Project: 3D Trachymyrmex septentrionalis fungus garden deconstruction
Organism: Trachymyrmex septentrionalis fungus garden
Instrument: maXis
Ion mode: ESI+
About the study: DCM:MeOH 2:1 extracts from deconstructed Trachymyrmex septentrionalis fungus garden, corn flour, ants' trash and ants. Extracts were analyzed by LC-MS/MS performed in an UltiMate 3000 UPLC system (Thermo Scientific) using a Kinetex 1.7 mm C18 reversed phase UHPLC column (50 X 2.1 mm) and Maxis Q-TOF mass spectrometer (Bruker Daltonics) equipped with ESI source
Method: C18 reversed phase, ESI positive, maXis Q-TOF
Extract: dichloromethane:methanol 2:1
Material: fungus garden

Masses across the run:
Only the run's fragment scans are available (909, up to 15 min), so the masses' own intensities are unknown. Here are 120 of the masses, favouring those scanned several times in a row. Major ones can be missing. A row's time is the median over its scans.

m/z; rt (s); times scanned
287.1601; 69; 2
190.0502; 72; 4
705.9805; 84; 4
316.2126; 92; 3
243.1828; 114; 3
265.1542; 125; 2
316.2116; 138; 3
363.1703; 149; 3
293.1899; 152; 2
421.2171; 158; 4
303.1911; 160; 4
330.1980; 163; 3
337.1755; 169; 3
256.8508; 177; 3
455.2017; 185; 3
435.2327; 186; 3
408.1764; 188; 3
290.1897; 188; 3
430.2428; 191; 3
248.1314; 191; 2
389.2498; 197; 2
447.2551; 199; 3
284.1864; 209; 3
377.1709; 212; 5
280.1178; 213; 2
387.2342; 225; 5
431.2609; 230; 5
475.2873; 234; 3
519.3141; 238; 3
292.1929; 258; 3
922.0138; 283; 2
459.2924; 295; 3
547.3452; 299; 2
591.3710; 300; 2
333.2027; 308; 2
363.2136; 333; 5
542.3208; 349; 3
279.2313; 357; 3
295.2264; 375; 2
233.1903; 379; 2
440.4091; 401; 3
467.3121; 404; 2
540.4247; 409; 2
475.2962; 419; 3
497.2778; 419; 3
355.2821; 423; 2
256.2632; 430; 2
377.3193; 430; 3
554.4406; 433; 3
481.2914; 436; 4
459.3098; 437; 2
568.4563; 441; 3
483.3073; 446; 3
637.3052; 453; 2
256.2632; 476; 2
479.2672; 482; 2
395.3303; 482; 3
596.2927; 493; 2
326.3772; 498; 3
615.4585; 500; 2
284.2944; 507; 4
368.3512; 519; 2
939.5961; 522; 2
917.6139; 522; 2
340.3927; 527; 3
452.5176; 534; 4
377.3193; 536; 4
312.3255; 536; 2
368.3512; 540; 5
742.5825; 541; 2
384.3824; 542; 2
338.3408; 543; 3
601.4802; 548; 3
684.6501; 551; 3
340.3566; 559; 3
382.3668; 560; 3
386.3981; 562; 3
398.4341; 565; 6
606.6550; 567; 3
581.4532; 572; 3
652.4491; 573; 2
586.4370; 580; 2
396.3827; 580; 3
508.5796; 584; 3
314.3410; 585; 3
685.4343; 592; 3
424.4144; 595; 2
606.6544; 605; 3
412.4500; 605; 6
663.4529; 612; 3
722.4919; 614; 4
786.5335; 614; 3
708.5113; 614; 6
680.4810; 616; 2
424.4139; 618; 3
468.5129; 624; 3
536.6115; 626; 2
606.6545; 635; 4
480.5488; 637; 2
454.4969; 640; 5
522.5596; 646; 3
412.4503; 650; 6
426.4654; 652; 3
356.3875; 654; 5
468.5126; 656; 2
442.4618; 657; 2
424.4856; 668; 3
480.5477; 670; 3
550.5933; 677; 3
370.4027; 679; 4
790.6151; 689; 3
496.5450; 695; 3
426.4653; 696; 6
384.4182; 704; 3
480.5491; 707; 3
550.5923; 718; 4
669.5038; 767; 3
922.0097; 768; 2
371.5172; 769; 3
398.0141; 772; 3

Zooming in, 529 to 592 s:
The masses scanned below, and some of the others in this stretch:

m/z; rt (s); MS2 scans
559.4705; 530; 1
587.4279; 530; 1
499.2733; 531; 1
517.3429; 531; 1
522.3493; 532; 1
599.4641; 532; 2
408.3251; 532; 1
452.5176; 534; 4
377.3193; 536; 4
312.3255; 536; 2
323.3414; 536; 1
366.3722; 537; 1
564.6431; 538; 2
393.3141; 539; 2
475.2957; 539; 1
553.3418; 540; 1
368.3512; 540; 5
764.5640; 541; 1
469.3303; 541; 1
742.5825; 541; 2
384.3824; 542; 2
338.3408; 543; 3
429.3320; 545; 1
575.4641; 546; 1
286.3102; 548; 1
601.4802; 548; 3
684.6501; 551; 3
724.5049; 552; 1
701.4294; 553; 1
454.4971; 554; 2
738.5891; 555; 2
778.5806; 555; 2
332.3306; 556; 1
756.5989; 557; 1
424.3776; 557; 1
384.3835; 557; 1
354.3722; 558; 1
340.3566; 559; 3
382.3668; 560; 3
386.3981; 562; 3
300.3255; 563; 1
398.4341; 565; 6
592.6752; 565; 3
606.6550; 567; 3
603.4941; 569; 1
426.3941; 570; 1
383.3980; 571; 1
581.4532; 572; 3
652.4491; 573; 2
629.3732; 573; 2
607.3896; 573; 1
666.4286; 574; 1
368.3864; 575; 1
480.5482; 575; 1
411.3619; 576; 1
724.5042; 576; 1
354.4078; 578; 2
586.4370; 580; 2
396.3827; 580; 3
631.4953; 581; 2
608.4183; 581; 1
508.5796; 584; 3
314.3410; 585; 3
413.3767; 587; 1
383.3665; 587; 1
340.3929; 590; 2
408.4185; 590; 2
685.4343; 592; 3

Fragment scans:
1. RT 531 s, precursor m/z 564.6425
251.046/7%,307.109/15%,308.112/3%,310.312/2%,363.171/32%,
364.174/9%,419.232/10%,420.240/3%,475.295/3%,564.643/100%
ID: Tentative composition C39H82N+. A better scan would help confirm this.

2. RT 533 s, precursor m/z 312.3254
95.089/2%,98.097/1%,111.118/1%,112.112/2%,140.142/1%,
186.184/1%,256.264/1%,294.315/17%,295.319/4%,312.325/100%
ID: C20H42NO+; most likely C20H41NO as [M+H]+. No structure assigned.

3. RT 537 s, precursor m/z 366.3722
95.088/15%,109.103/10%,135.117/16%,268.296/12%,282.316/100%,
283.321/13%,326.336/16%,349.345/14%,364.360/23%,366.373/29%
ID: Tentative composition C24H48NO+.

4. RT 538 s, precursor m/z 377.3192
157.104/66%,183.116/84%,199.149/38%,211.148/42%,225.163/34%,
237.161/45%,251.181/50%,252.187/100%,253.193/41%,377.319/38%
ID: Tentative composition C28H41+.
Structure candidates, most likely first:
  CC(C)C(C)C=CC(C)C1CC=C2C3=C(CCC21C)C1(C)CCC(O)CC1=CC3 as [M+H-H2O]+ (8%)
  CC(C)C(C)C=CC(C)C1CCC2C3=CC=C4C=CCCC4(C)C3=CCC21C as [M+H]+ (7%)
  not listed (85%)

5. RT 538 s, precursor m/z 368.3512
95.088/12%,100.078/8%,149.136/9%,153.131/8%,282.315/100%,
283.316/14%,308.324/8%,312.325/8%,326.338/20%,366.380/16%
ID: Tentative composition C23H46NO2+.

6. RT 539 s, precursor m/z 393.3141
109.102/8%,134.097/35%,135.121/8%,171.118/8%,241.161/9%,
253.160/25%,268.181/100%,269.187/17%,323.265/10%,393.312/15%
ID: Tentative composition C28H41O+.

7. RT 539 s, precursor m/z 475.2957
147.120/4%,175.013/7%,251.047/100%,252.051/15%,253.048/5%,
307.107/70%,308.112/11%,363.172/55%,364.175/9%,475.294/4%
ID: C28H44O4P+; most likely C28H43O4P as [M+H]+. No structure assigned. A better scan would help confirm this.
Structure candidates for C28H43O4P [M+H]+, most likely first:
  CC(C)(C)CC(C)(C)c1ccc(OP(=O)(O)Oc2ccc(C(C)(C)CC(C)(C)C)cc2)cc1 (22%)
  bis(4-tert-butylphenyl) 2-ethylhexyl phosphate, CCCCC(CC)COP(=O)(Oc1ccc(C(C)(C)C)cc1)Oc1ccc(C(C)(C)C)cc1 (8%)
  bis(2,4-ditert-butylphenyl) hydrogen phosphate, CC(C)(C)c1ccc(OP(=O)(O)Oc2ccc(C(C)(C)C)cc2C(C)(C)C)c(C(C)(C)C)c1 (7%)
  bis(4-octylphenyl) hydrogen phosphate, CCCCCCCCc1ccc(OP(=O)(O)Oc2ccc(CCCCCCCC)cc2)cc1 (5%)
  not listed (58%)

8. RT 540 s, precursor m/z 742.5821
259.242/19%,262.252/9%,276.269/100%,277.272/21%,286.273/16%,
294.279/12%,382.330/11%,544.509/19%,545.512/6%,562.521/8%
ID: [M+H]+ of HexCer 36:2;O3, C42H79NO9.

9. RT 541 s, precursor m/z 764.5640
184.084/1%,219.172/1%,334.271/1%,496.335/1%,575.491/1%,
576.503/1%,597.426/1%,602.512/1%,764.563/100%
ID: Comes out with scan 8, and together they fit one molecule, C42H79NO9, as [M+H]+ there and [M+Na]+ here. So this ion is probably C42H79NNaO9+.

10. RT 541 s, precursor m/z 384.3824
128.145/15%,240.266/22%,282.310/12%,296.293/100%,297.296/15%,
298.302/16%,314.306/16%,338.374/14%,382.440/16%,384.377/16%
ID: Ion formula C24H50NO2+; adduct and structure open. A better scan would help confirm this.

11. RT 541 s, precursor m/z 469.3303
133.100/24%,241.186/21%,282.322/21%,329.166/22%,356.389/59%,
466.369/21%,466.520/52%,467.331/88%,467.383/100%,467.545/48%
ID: Tentative composition C30H45O4+. A better scan would help confirm this. Some main peaks are unassigned, so the spectrum may be mixed.

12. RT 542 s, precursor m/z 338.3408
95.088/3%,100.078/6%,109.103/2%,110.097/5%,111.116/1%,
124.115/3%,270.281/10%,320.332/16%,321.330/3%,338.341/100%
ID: Ion formula C22H44NO+; adduct and structure open. A better scan would help confirm this.

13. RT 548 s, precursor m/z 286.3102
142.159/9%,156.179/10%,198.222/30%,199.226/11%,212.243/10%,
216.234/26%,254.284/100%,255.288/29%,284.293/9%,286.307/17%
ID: C18H40NO+; most likely C18H39NO as [M+H]+. No structure assigned. A better scan would help confirm this.

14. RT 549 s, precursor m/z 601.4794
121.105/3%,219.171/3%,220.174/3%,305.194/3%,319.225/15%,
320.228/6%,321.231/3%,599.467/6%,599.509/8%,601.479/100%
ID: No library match. No confident formula.

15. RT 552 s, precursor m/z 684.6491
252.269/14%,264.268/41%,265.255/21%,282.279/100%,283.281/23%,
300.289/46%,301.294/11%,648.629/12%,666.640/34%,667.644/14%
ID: Fragments: 666.640 C42H84NO4+, 300.289 C18H38NO2+, 282.279 C18H36NO+, 265.255 C18H33O+, 264.268 C18H34N+, 252.269 C17H34N+. A weak lead: Cer 42:0;O4, C42H85NO5, [M+H]+.

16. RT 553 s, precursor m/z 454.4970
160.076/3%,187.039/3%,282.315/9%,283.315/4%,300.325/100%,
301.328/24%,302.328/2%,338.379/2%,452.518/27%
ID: Tentative composition C30H64NO+.

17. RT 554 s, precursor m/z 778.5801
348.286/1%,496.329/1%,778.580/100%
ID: Likely the lipid HexCer 37:2;O3 (C43H81NO9, [M+Na]+).

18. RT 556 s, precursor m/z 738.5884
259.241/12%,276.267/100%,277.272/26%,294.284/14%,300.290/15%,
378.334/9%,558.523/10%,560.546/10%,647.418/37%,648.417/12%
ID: Ion formula C43H80NO8+; adduct and structure open. A better scan would help confirm this.

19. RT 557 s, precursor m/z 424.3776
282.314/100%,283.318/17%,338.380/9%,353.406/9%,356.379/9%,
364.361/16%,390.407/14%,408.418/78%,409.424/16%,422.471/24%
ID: Fragment formulas: 364.361 C24H46NO+, 338.380 C23H48N+. Tentative composition C26H50NO3+.

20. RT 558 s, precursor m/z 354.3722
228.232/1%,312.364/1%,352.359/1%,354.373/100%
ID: C23H48NO+; most likely C23H47NO as [M+H]+. No structure assigned.

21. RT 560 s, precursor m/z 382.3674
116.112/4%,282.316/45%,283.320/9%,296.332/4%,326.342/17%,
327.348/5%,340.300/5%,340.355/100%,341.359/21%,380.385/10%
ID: Ion formula C24H48NO2+; adduct and structure open. A better scan would help confirm this.

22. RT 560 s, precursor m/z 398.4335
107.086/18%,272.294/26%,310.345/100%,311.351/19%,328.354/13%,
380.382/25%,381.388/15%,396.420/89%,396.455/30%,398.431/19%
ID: Ion formula C26H56NO+; adduct and structure open. A better scan would help confirm this.

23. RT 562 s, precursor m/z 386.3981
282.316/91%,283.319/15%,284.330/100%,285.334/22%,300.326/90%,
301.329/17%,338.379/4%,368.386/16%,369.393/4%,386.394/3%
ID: Tentative composition C24H52NO2+. This ion alone may not settle the call.

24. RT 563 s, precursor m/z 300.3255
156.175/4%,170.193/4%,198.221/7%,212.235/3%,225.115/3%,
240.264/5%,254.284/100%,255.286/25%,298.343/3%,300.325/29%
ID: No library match. Ranked ion formulas (unconfirmed): C19H42NO+ 0.17. Neutral losses: C2H6O to 254.284.

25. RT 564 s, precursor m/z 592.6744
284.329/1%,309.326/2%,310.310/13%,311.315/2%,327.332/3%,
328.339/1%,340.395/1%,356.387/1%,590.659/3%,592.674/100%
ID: Tentative composition C41H86N+.

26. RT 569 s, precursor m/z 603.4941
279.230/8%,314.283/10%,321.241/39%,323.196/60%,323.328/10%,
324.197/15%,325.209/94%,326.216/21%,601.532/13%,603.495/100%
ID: Tentative composition C36H68NaO5+.

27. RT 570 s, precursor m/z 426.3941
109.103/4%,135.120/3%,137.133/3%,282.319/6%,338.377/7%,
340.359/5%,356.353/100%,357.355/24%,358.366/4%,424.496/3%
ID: Tentative composition C26H52NO3+. A better scan would help confirm this.

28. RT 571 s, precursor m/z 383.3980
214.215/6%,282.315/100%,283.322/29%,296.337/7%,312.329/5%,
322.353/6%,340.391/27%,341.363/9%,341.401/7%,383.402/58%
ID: Tentative composition C24H51N2O+. A better scan would help confirm this.

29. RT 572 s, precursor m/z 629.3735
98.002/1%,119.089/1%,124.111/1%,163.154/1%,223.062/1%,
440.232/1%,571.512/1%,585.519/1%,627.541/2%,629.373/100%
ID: Tentative composition C38H55NaO4P+. This ion alone may not settle the call.

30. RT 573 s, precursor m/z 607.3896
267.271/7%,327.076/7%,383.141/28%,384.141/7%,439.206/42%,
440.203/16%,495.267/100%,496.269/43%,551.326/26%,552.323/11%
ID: Tentative composition C38H56O4P+. A better scan would help confirm this.

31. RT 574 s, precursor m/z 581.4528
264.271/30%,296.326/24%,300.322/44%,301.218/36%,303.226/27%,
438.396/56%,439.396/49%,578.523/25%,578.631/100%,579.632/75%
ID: Ion formula C36H62NaO4+; adduct and structure open. A better scan would help confirm this. Some main peaks are unassigned, so the spectrum may be mixed.

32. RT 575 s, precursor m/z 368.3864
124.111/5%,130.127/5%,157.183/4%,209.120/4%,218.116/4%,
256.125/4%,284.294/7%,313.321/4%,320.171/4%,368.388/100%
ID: Tentative composition C24H50NO+. A better scan would help confirm this.

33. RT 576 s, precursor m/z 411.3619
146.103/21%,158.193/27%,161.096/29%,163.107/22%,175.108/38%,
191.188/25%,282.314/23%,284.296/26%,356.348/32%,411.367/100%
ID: Ion formula C29H47O+; adduct and structure open. A better scan would help confirm this.

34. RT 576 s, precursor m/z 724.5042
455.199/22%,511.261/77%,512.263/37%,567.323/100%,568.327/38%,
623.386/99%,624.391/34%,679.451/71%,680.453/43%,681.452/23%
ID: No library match. No confident formula. Neutral losses: C2H7N to 679.451.

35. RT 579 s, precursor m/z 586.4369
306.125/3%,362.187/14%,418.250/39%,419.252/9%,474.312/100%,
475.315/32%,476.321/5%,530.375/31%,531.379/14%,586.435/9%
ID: Assigned product ions: 530.375 C32H53NO3P+, 474.312 C28H45NO3P+, 418.250 C24H37NO3P+, 362.187 C20H29NO3P+. C36H61NO3P+; most likely C36H60NO3P as [M+H]+. No structure assigned.
Structure candidates for C36H60NO3P [M+H]+, most likely first:
  CCCCN(CCCC)P(=O)(Oc1ccc(C(C)(C)C)cc1C(C)(C)C)Oc1ccc(C(C)(C)C)cc1C(C)(C)C (in silico) (11%)
  CC(C)(C)c1cc(C(C)(C)C)c(OP(N)(=O)Oc2c(C(C)(C)C)cc(C(C)(C)C)cc2C(C)(C)C)c(C(C)(C)C)c1 (in silico) (3%)
  not listed (86%)

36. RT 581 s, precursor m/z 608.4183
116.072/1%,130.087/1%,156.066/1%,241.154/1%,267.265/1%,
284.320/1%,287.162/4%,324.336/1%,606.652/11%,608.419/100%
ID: Comes out with scan 35, and together they fit one molecule, C36H60NO3P, as [M+H]+ there and [M+Na]+ here. That would make the ion C36H60NNaO3P+.

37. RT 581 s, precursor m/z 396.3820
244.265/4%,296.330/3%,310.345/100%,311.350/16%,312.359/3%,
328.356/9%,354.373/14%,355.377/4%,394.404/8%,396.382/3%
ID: Tentative composition C25H50NO2+. A better scan would help confirm this.

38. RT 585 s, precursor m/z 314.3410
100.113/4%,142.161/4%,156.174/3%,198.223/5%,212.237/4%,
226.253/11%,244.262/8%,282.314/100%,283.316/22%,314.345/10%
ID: Tentative composition C20H44NO+. A better scan would help confirm this.

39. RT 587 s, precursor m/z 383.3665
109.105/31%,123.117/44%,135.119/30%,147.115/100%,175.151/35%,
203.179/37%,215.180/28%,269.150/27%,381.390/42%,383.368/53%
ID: Tentative composition C28H47+.

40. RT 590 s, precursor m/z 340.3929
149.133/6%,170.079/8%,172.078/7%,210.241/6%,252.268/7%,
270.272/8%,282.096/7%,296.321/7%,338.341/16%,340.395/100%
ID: Tentative composition C23H50N+. A better scan would help confirm this.

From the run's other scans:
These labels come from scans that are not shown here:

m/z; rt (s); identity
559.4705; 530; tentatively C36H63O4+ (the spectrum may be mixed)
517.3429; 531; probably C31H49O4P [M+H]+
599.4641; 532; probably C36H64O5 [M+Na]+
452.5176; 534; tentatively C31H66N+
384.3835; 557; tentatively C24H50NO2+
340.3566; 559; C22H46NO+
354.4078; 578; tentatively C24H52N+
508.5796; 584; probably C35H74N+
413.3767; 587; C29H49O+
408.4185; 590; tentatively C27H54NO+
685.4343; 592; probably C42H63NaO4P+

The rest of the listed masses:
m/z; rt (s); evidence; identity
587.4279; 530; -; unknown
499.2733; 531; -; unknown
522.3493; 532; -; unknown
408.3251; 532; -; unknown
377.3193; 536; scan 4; tentatively C28H41+
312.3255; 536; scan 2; probably C20H41NO [M+H]+
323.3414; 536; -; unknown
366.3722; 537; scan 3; tentatively C24H48NO+
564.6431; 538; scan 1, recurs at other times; tentatively C39H82N+ (perhaps background, or a peak's tail)
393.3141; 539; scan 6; tentatively C28H41O+
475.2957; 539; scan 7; probably C28H43O4P [M+H]+
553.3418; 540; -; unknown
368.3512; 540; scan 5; tentatively C23H46NO2+
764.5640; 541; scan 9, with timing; probably [M+Na]+ of the molecule that gives 742.5825 (HexCer 36:2;O3)
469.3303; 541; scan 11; tentatively C30H45O4+ (the spectrum may be mixed)
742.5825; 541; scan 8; HexCer 36:2;O3, C42H79NO9 [M+H]+
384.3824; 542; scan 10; probably C24H50NO2+
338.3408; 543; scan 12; probably C22H44NO+
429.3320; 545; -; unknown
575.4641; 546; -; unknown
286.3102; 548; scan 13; probably C18H39NO [M+H]+
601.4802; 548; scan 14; unknown
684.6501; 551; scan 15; tentatively Cer 42:0;O4, C42H85NO5 [M+H]+
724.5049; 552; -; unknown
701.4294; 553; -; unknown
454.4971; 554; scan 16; tentatively C30H64NO+
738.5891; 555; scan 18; probably C43H80NO8+
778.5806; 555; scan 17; likely HexCer 37:2;O3, C43H81NO9 [M+Na]+
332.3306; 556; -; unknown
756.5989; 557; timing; probably [M+H]+ of the molecule that gives 778.5806 (likely HexCer 37:2;O3)
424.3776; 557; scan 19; tentatively C26H50NO3+
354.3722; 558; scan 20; probably C23H47NO [M+H]+
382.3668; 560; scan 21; probably C24H48NO2+
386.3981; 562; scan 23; tentatively C24H52NO2+
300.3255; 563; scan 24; unknown
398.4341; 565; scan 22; probably C26H56NO+
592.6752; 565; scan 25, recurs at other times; tentatively C41H86N+ (perhaps background, or a peak's tail)
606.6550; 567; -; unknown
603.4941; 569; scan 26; tentatively C36H68NaO5+
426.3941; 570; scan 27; tentatively C26H52NO3+
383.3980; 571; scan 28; tentatively C24H51N2O+
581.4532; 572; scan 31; probably C36H62NaO4+ (the spectrum may be mixed)
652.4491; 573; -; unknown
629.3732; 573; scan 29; tentatively C38H55NaO4P+
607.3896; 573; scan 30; tentatively C38H56O4P+
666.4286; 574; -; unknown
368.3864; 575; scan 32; tentatively C24H50NO+
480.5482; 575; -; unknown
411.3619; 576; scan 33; probably C29H47O+
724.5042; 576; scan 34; unknown
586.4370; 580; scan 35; probably C36H60NO3P [M+H]+
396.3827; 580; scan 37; tentatively C25H50NO2+
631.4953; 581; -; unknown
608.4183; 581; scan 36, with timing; probably [M+Na]+ of the molecule that gives 586.4370 (C36H60NO3P)
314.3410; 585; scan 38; tentatively C20H44NO+
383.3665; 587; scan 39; tentatively C28H47+
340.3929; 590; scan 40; tentatively C23H50N+

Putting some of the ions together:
- At 541 s, 2 masses probably come from one molecule, HexCer 36:2;O3 (C42H79NO9): 742.5825 [M+H]+ and 764.5640 [M+Na]+.
- At 555 s, 2 masses probably come from one molecule, likely HexCer 37:2;O3 (C43H81NO9): 778.5806 [M+Na]+ and 756.5989 [M+H]+.
- At 580 s, 2 masses probably come from one molecule, C36H60NO3P: 586.4370 [M+H]+ and 608.4183 [M+Na]+.